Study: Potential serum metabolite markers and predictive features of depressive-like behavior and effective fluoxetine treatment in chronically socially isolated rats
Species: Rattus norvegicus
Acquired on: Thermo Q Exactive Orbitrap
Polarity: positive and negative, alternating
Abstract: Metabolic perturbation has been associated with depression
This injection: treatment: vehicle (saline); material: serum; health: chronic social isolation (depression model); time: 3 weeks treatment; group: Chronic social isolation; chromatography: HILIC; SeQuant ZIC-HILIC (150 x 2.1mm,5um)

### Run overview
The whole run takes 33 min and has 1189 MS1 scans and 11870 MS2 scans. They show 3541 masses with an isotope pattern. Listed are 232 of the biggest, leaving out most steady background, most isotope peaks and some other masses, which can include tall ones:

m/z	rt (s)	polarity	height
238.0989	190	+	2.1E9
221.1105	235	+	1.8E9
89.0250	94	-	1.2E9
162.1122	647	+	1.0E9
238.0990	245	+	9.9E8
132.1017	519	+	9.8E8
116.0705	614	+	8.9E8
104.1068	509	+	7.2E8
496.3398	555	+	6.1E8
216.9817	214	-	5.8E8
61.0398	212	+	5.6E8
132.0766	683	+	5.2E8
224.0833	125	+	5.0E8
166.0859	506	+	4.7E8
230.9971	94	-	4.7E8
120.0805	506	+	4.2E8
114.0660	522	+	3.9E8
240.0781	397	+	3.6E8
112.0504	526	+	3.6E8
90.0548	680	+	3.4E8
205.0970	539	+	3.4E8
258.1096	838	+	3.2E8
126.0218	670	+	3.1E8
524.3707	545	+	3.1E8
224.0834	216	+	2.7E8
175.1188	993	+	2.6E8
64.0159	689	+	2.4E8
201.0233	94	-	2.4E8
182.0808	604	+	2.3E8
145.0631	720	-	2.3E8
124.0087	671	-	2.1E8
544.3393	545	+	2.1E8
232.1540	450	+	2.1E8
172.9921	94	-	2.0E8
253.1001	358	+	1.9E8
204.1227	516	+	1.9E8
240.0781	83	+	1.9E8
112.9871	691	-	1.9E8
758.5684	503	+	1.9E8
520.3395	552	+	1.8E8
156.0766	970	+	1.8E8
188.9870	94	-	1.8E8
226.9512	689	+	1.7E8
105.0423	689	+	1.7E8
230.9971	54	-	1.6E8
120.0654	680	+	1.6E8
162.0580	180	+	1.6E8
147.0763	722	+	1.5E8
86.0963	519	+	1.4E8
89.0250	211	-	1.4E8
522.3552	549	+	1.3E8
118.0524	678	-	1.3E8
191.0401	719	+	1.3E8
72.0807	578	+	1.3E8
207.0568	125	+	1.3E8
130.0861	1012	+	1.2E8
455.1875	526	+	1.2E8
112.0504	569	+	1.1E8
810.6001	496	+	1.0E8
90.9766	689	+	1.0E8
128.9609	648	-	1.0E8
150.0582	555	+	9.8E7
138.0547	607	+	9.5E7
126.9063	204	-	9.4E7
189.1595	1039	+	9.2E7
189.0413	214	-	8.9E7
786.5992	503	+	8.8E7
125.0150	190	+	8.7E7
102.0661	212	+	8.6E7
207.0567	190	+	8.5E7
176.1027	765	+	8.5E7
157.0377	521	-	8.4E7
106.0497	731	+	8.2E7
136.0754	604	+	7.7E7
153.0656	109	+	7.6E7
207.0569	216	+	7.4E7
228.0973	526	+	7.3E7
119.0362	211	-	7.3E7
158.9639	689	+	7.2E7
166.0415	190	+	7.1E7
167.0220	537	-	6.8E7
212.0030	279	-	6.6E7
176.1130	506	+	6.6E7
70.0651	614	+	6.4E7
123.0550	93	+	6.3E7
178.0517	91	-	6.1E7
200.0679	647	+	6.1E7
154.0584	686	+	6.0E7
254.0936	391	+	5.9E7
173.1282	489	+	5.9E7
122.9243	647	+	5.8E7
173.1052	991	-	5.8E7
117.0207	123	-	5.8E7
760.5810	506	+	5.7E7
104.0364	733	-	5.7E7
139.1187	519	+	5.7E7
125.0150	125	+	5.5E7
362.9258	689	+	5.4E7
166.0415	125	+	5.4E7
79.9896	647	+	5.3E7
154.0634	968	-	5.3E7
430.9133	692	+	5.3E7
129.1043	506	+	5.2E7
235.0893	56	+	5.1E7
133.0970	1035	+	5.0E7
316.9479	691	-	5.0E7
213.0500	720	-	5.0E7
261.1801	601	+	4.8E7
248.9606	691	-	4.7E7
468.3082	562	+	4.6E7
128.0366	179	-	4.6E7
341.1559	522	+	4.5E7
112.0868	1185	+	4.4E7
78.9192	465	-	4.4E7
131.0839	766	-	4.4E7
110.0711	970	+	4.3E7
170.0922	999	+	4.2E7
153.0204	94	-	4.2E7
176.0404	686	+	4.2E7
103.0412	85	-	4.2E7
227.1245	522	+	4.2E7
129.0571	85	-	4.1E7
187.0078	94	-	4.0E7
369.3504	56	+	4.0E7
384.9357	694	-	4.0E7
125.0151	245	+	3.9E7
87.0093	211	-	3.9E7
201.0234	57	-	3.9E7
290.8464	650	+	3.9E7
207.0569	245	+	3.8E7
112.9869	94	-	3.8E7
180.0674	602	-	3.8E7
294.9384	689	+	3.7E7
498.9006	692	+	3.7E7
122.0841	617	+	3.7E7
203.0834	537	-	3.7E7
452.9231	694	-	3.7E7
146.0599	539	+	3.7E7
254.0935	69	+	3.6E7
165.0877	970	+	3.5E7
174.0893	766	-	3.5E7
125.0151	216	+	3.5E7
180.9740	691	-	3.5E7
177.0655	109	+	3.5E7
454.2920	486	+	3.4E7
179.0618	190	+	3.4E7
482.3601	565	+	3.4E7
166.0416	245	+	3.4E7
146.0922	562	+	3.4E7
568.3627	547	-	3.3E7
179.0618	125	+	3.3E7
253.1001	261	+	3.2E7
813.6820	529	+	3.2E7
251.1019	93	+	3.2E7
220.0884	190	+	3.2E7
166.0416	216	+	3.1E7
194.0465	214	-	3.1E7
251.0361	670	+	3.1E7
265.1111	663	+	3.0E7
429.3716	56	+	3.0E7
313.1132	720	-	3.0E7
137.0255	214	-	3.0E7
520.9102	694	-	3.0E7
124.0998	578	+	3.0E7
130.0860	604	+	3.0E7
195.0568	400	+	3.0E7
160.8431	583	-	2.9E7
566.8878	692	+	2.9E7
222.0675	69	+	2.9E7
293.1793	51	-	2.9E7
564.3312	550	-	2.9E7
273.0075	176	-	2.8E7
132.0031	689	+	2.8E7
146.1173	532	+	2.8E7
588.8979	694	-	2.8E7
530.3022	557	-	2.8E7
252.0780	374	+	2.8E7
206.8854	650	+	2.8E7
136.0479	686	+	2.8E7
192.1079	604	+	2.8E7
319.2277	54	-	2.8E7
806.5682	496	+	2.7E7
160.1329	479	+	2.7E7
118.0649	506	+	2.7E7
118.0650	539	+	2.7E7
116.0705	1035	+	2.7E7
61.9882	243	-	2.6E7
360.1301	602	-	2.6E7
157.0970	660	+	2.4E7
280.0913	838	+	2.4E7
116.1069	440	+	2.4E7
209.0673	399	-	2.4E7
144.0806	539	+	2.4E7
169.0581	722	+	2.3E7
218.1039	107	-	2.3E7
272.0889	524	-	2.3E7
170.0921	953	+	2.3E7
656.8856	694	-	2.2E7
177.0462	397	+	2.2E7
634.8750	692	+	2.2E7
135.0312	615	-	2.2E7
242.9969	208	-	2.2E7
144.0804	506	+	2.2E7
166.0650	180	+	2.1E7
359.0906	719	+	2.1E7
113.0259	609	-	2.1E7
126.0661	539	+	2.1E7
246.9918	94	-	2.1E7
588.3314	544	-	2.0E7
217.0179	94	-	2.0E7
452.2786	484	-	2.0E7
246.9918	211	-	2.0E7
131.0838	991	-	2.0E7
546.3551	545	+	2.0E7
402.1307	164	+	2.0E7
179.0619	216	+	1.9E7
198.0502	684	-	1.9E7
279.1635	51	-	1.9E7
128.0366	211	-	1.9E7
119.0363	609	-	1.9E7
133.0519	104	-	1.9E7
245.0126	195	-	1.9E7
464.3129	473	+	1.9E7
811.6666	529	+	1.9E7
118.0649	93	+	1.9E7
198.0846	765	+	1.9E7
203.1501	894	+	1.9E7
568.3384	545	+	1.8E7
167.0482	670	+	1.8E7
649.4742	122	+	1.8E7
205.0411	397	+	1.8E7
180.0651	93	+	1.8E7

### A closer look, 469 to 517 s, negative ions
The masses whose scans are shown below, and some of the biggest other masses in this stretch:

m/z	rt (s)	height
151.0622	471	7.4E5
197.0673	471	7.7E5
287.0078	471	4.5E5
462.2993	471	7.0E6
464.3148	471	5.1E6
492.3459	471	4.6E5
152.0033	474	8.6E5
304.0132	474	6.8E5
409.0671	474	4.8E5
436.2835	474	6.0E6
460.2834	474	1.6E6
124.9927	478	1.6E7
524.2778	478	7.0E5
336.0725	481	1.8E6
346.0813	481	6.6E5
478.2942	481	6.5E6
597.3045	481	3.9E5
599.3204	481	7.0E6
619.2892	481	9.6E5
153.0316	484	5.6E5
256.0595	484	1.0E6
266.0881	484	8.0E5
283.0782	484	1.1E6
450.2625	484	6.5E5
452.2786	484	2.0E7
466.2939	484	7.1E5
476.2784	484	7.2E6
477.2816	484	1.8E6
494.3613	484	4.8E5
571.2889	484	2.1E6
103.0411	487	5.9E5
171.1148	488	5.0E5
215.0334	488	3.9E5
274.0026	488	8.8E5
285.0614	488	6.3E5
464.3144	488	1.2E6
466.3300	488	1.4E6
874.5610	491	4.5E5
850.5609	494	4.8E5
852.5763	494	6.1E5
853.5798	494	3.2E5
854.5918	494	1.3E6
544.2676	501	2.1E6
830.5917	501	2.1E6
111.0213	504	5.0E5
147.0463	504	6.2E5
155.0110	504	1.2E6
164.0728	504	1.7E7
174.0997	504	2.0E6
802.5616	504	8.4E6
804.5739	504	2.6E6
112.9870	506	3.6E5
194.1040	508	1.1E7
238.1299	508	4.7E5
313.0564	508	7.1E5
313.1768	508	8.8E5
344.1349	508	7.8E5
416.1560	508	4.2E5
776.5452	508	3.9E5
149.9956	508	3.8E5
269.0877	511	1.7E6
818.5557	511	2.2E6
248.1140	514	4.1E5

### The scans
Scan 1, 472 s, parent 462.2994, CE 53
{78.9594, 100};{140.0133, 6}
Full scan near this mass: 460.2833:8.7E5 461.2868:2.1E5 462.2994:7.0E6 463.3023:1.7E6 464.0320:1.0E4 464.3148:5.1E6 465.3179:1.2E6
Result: Probably LPE O-18:2, C23H46NO6P, as [M-H]-. (p = 0.79).
Fragment ions:
78.9594 O3P-
140.0133 C2H7NO4P-

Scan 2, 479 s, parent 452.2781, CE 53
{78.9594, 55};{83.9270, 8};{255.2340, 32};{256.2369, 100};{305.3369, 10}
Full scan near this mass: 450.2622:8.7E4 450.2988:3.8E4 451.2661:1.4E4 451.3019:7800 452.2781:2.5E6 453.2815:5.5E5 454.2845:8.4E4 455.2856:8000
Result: Tentative composition C21H43NO7P-.

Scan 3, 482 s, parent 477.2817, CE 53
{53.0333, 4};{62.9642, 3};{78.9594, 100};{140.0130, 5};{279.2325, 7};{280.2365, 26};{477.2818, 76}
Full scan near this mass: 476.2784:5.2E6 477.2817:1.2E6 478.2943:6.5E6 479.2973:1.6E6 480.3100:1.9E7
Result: Probably LPE 18:2, C23H44NO7P, as [M-H]-. What was isolated is the M+1 isotope of that ion. (p = 0.74)

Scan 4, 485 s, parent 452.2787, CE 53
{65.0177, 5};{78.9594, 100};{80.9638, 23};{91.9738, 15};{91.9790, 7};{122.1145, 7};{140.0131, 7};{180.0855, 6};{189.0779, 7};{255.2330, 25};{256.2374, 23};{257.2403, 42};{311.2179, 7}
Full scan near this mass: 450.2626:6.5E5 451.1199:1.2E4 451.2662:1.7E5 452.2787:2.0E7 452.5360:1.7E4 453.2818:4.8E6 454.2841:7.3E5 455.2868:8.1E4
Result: Fragments are those of a lysophosphatidylethanolamine. Mass fits LPE 16:0, C21H44NO7P, as [M-H]-.
Fragment ions:
78.9594 O3P-
140.0131 C2H7NO4P-
255.2330 C16H31O2- (loss of C5H12NO5P)

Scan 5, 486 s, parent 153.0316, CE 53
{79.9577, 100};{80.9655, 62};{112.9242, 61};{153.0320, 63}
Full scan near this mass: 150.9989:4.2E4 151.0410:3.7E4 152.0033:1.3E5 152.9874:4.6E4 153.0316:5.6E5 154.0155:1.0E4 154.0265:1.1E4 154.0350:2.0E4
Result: Likely inorganic or metal-containing ion. A better scan would help confirm this. (p = 0.78)

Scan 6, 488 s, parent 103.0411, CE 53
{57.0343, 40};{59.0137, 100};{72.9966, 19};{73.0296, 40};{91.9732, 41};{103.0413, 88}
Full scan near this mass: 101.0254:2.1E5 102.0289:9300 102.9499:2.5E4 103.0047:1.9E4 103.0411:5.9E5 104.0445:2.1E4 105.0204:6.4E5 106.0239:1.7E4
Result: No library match. No formula scored well.

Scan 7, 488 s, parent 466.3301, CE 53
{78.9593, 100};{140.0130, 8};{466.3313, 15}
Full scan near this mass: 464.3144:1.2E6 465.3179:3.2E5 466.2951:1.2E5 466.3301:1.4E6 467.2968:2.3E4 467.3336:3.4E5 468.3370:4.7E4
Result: A weak lead: LPE O-18:0, C23H50NO6P, [M-H]-. (p = 0.67).
Fragment ions:
78.9593 O3P-
140.0130 C2H7NO4P-
466.3313 precursor

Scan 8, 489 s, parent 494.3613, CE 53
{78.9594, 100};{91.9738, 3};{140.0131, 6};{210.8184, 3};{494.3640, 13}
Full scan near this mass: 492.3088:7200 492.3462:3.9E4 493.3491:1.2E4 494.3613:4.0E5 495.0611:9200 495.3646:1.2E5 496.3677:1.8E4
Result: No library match. Formula candidates: C25H53NO6P-, score 0.54. Assuming C25H53NO6P-: assigned product ions: 140.0131 C2H7NO4P-, 78.9594 O3P-.

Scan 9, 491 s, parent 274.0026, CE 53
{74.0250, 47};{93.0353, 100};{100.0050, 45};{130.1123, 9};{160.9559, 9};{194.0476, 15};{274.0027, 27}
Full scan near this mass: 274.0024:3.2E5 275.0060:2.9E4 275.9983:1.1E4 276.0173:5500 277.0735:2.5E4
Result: Tentatively 4-Hydroxyhippuric acid sulfate, O=C(O)CNC(=O)c1ccc(OS(=O)(=O)O)cc1 or a related isomer (C9H9NO7S, [M-H]-). This structure is predicted, not taken from a compound database. (p = 0.83).
Fragment ions:
74.0250 C2H4NO2- (loss of C7H4O5S)
93.0353 C6H5O- (loss of C3H3NO6S)
100.0050 C3H2NO3- (loss of C6H6O4S)
160.9559 C4HO5S- (loss of C5H7NO2)
274.0027 precursor

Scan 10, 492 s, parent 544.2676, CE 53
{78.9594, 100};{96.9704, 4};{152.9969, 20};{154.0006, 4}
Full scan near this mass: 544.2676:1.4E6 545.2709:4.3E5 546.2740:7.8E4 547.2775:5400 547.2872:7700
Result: C26H43NO9P-; most likely C26H44NO9P as [M-H]-. No structure assigned. (p = 0.96).
Fragment ions:
78.9594 O3P-
152.9969 C3H6O5P-

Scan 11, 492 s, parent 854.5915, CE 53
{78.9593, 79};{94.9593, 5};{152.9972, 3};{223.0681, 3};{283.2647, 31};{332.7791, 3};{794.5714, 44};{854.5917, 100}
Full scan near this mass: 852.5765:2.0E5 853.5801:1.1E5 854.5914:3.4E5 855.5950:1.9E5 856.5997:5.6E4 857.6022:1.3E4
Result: Tentative composition C47H85NO10P-. (p = 0.77).
Fragment ions:
78.9593 O3P-
152.9972 C3H6O5P-
283.2647 C18H35O2-
794.5714 C45H81NO8P- (loss of C2H4O2)
854.5917 precursor

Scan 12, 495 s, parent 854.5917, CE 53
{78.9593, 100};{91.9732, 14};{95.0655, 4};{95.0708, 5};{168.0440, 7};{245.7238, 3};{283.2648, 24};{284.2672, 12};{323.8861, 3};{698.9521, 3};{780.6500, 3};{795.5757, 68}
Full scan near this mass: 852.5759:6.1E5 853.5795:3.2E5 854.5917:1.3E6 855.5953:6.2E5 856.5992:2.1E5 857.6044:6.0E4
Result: C47H85NO10P-; most likely C46H84NO8P as [M+HCOO]-. No structure assigned. A better scan would help confirm this. (p = 0.71).
Fragment ions:
78.9593 O3P-
168.0440 C4H11NO4P-
283.2648 C18H35O2-

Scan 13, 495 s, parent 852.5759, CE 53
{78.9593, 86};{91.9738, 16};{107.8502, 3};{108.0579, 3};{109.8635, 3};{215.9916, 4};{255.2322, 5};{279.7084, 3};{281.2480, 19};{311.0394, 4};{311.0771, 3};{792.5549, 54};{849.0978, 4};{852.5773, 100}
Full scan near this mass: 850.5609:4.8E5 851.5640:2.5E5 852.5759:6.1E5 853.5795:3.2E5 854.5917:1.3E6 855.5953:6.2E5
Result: Probably PC 38:5, C46H82NO8P, as [M+HCOO]-. (p = 0.80).
Fragment ions:
78.9593 O3P-
215.9916 C3H7NO8P-
792.5549 C45H79NO8P- (loss of C2H4O2)
852.5773 precursor

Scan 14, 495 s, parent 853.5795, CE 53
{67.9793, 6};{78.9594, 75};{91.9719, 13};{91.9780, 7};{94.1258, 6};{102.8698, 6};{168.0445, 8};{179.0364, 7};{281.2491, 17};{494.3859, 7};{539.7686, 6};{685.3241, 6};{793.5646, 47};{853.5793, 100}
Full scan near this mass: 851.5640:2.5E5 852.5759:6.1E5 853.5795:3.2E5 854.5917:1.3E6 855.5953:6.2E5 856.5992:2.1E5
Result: Probably PC 38:5, C46H82NO8P, as [M+HCOO]-. What was isolated is the M+1 isotope of that ion. (p = 0.75)

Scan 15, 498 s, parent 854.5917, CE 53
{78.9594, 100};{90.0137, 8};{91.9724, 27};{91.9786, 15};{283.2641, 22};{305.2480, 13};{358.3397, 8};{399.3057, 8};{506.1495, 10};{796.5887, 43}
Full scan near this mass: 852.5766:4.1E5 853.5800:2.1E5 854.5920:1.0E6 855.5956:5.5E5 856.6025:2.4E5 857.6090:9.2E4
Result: C47H85NO10P-; most likely C46H84NO8P as [M+HCOO]-. No structure assigned. A better scan would help confirm this. (p = 0.71).
Fragment ions:
78.9594 O3P-
796.5887 C45H83NO8P- (loss of C2H2O2)

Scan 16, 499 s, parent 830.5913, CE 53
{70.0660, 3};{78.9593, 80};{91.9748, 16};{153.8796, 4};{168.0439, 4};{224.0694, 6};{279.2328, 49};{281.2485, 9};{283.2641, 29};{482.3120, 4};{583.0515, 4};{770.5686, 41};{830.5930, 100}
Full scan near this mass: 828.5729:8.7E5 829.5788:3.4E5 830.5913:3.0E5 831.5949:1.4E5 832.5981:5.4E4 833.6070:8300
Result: Level 3: PC 18:0_18:2 | C44H84NO8P | [M+HCOO]-. Double-bond positions are not determined.
Fragment ions:
70.0660 C4H8N-
78.9593 O3P-
168.0439 C4H11NO4P-
224.0694 C7H15NO5P-
281.2485 C18H33O2-
830.5930 precursor

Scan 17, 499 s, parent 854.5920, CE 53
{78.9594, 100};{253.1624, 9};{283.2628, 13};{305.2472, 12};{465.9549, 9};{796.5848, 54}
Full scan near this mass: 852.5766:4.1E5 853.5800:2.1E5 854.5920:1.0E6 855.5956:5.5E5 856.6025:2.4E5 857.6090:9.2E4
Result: C47H85NO10P-; most likely C46H84NO8P as [M+HCOO]-. No structure assigned. A better scan would help confirm this. (p = 0.71).
Fragment ions:
78.9594 O3P-

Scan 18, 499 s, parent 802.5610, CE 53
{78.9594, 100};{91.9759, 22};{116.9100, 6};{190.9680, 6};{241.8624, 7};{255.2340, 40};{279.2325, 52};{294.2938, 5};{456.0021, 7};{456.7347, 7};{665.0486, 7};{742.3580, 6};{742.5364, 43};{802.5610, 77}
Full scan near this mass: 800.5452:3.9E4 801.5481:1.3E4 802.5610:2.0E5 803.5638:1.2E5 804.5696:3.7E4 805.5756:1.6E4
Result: C43H81NO10P-; most likely C42H80NO8P as [M+HCOO]-. No structure assigned. A better scan would help confirm this. (p = 0.86).
Fragment ions:
78.9594 O3P-
255.2340 C16H31O2-
802.5610 precursor

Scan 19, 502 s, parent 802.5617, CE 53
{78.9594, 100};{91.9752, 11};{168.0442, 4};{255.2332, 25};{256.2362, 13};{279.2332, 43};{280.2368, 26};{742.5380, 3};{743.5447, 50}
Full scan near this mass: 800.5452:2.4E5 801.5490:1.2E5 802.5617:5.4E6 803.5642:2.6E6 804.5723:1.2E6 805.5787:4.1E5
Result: PC 16:0_18:2, C42H80NO8P, [M+HCOO]-; phosphatidylcholine by its class-specific fragments.
Fragment ions:
78.9594 O3P-
255.2332 C16H31O2-
279.2332 C18H31O2-

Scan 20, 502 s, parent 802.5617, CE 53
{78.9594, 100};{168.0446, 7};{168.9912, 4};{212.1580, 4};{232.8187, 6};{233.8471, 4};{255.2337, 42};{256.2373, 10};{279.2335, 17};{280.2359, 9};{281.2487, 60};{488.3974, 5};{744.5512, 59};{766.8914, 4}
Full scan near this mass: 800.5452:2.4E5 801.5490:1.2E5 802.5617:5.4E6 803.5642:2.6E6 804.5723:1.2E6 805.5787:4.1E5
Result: C43H81NO10P-; most likely C42H80NO8P as [M+HCOO]-. No structure assigned. A better scan would help confirm this. (p = 0.82).
Fragment ions:
78.9594 O3P-
168.0446 C4H11NO4P-
255.2337 C16H31O2-
279.2335 C18H31O2-
281.2487 C18H33O2-
488.3974 C27H54NO6-

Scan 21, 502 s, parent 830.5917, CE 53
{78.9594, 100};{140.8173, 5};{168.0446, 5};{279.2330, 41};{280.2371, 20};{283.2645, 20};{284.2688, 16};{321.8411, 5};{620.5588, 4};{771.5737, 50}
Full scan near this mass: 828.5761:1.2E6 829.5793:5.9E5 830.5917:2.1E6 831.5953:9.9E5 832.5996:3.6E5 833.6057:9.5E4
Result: A weak lead: PC 36:2, C44H84NO8P, [M+HCOO]-. (p = 0.66).
Fragment ions:
78.9594 O3P-
168.0446 C4H11NO4P-
279.2330 C18H31O2-
283.2645 C18H35O2-

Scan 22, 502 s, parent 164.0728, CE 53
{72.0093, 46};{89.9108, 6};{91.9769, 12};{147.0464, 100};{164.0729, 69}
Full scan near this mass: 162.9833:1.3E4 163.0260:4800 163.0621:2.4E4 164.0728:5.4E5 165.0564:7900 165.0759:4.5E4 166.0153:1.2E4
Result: C9H10NO2-; most likely C9H11NO2 as [M-H]-. No structure assigned. (p = 0.76).
Possible structures for C9H11NO2 [M-H]- (probability):
Phenylalanine, NC(Cc1ccccc1)C(=O)O, p=14%
none of these, p=86%
Fragment ions:
72.0093 C2H2NO2- (loss of C7H8)
147.0464 C9H7O2- (loss of NH3)
164.0729 precursor

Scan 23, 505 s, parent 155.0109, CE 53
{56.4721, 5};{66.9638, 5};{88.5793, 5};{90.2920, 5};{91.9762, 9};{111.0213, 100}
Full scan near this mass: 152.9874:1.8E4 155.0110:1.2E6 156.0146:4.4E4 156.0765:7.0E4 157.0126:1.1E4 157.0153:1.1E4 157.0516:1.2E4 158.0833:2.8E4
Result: Tentative composition C3H8O5P-. (p = 0.52).
Possible structures for CH5O3P [M+CH3COO]- (probability):
Methylphosphonic acid, CP(=O)(O)O, p=10%
none of these, p=90%
Fragment ions:
111.0213 C2H8O3P- (loss of CO2)

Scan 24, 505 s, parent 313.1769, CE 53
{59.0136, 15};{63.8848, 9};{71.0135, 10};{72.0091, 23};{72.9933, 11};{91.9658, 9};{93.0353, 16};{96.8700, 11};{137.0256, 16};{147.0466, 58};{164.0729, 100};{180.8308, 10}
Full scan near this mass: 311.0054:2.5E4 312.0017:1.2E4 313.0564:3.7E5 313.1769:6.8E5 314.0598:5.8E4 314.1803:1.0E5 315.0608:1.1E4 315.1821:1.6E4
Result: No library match. No formula scored well.

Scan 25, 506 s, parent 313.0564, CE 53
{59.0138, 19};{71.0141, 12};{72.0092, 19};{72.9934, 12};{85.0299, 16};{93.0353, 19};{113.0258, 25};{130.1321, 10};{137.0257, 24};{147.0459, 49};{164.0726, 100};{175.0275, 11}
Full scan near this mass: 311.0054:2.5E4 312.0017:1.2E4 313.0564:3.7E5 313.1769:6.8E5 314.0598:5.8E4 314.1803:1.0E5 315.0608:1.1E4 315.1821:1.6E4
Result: Tentative composition C13H13O9-. (p = 0.69) The spectrum may be mixed.
Possible structures for C13H14O9 [M-H]- (probability):
O=C(OC1OC(C(=O)O)C(O)C(O)C1O)c1ccc(O)cc1, p=18%
1-Salicylate glucuronide, O=C(O)c1ccccc1OC1OC(C(=O)O)C(O)C(O)C1O, p=8%
Salicylacyl glucuronide, O=C(OC1OC(C(=O)O)C(O)C(O)C1O)c1ccccc1O, p=4%
O=C(O)c1ccc(OC2OC(C(=O)O)C(O)C(O)C2O)cc1, p=4%
none of these, p=66%
Fragment ions:
59.0138 C2H3O2-
71.0141 C3H3O2-
72.9934 C2HO3-
85.0299 C4H5O2-
93.0353 C6H5O-
113.0258 C5H5O3-
137.0257 C7H5O3- (loss of C6H8O6)
147.0459 C9H7O2- (loss of C4H6O7)

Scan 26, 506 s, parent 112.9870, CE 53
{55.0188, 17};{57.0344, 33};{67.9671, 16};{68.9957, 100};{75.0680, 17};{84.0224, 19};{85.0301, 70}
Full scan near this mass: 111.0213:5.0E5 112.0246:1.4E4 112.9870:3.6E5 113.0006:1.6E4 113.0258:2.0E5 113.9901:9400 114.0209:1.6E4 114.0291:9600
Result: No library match. No formula scored well. Neutral losses: CH3NO to 67.9671.

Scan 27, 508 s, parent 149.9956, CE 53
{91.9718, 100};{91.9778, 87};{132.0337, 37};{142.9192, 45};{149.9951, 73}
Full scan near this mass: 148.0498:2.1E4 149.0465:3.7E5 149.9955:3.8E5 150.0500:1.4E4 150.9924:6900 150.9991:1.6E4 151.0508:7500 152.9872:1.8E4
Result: Likely inorganic or metal-containing ion. (p = 0.65)

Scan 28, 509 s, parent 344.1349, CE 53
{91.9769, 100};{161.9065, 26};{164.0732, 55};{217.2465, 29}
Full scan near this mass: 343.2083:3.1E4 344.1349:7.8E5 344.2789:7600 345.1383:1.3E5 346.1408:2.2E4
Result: Tentative composition C15H22NO8-. A better scan would help confirm this. Much of the strong signal is not assigned to this ion.

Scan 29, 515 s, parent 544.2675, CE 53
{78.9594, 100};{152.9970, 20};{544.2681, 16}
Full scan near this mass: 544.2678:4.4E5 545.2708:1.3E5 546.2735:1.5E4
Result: C26H43NO9P-; most likely C26H44NO9P as [M-H]-. No structure assigned. (p = 0.96).
Fragment ions:
78.9594 O3P-
152.9970 C3H6O5P-
544.2681 precursor

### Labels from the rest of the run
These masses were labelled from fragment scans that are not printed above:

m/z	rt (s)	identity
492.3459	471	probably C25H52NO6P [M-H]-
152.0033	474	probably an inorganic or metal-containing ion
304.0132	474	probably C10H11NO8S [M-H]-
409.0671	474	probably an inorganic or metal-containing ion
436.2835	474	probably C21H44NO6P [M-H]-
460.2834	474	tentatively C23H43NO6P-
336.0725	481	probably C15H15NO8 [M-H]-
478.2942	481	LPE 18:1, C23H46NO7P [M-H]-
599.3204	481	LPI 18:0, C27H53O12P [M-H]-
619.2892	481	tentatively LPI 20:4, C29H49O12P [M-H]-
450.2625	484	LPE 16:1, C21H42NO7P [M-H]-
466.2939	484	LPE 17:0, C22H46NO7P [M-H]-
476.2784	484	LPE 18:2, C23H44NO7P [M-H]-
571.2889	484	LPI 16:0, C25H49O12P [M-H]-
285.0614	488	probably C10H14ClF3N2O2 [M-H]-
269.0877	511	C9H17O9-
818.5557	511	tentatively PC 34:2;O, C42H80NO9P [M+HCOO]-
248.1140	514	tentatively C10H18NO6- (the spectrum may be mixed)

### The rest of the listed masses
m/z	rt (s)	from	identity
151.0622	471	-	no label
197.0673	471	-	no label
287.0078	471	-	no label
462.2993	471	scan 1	likely LPE O-18:2, C23H46NO6P [M-H]-
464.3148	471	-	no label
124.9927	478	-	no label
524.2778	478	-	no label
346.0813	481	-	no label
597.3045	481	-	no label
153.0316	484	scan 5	probably an inorganic or metal-containing ion
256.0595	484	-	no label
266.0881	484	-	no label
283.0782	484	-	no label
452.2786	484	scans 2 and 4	LPE 16:0, C21H44NO7P [M-H]-
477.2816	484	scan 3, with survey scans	probably an isotope peak of 476.2784
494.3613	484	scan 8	no label
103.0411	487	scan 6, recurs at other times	no label (perhaps background, or a peak's tail)
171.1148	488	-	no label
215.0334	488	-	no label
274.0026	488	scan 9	tentatively 4-Hydroxyhippuric acid sulfate or an isomer, C9H9NO7S [M-H]-
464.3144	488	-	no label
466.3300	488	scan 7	tentatively LPE O-18:0, C23H50NO6P [M-H]-
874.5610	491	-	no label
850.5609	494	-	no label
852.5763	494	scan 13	likely PC 38:5, C46H82NO8P [M+HCOO]-
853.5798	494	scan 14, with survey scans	probably an isotope peak of 852.5763
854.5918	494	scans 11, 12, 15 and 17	probably C46H84NO8P [M+HCOO]-
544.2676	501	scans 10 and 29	probably C26H44NO9P [M-H]-
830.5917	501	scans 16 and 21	PC 18:0_18:2, C44H84NO8P [M+HCOO]-
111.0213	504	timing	probably an in-source fragment of the molecule that gives 155.0110 (tentatively C3H8O5P-)
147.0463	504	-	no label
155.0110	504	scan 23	tentatively C3H8O5P-
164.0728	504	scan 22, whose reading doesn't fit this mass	no label
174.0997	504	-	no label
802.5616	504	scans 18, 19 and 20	PC 16:0_18:2, C42H80NO8P [M+HCOO]-
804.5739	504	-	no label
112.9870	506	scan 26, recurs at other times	no label (perhaps background, or a peak's tail)
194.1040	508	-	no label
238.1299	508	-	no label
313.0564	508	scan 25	tentatively C13H13O9- (the spectrum may be mixed)
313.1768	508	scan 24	no label
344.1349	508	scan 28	tentatively C15H22NO8- (the spectrum may be mixed)
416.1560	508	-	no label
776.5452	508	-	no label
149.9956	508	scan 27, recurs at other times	probably an inorganic or metal-containing ion (perhaps background, or a peak's tail)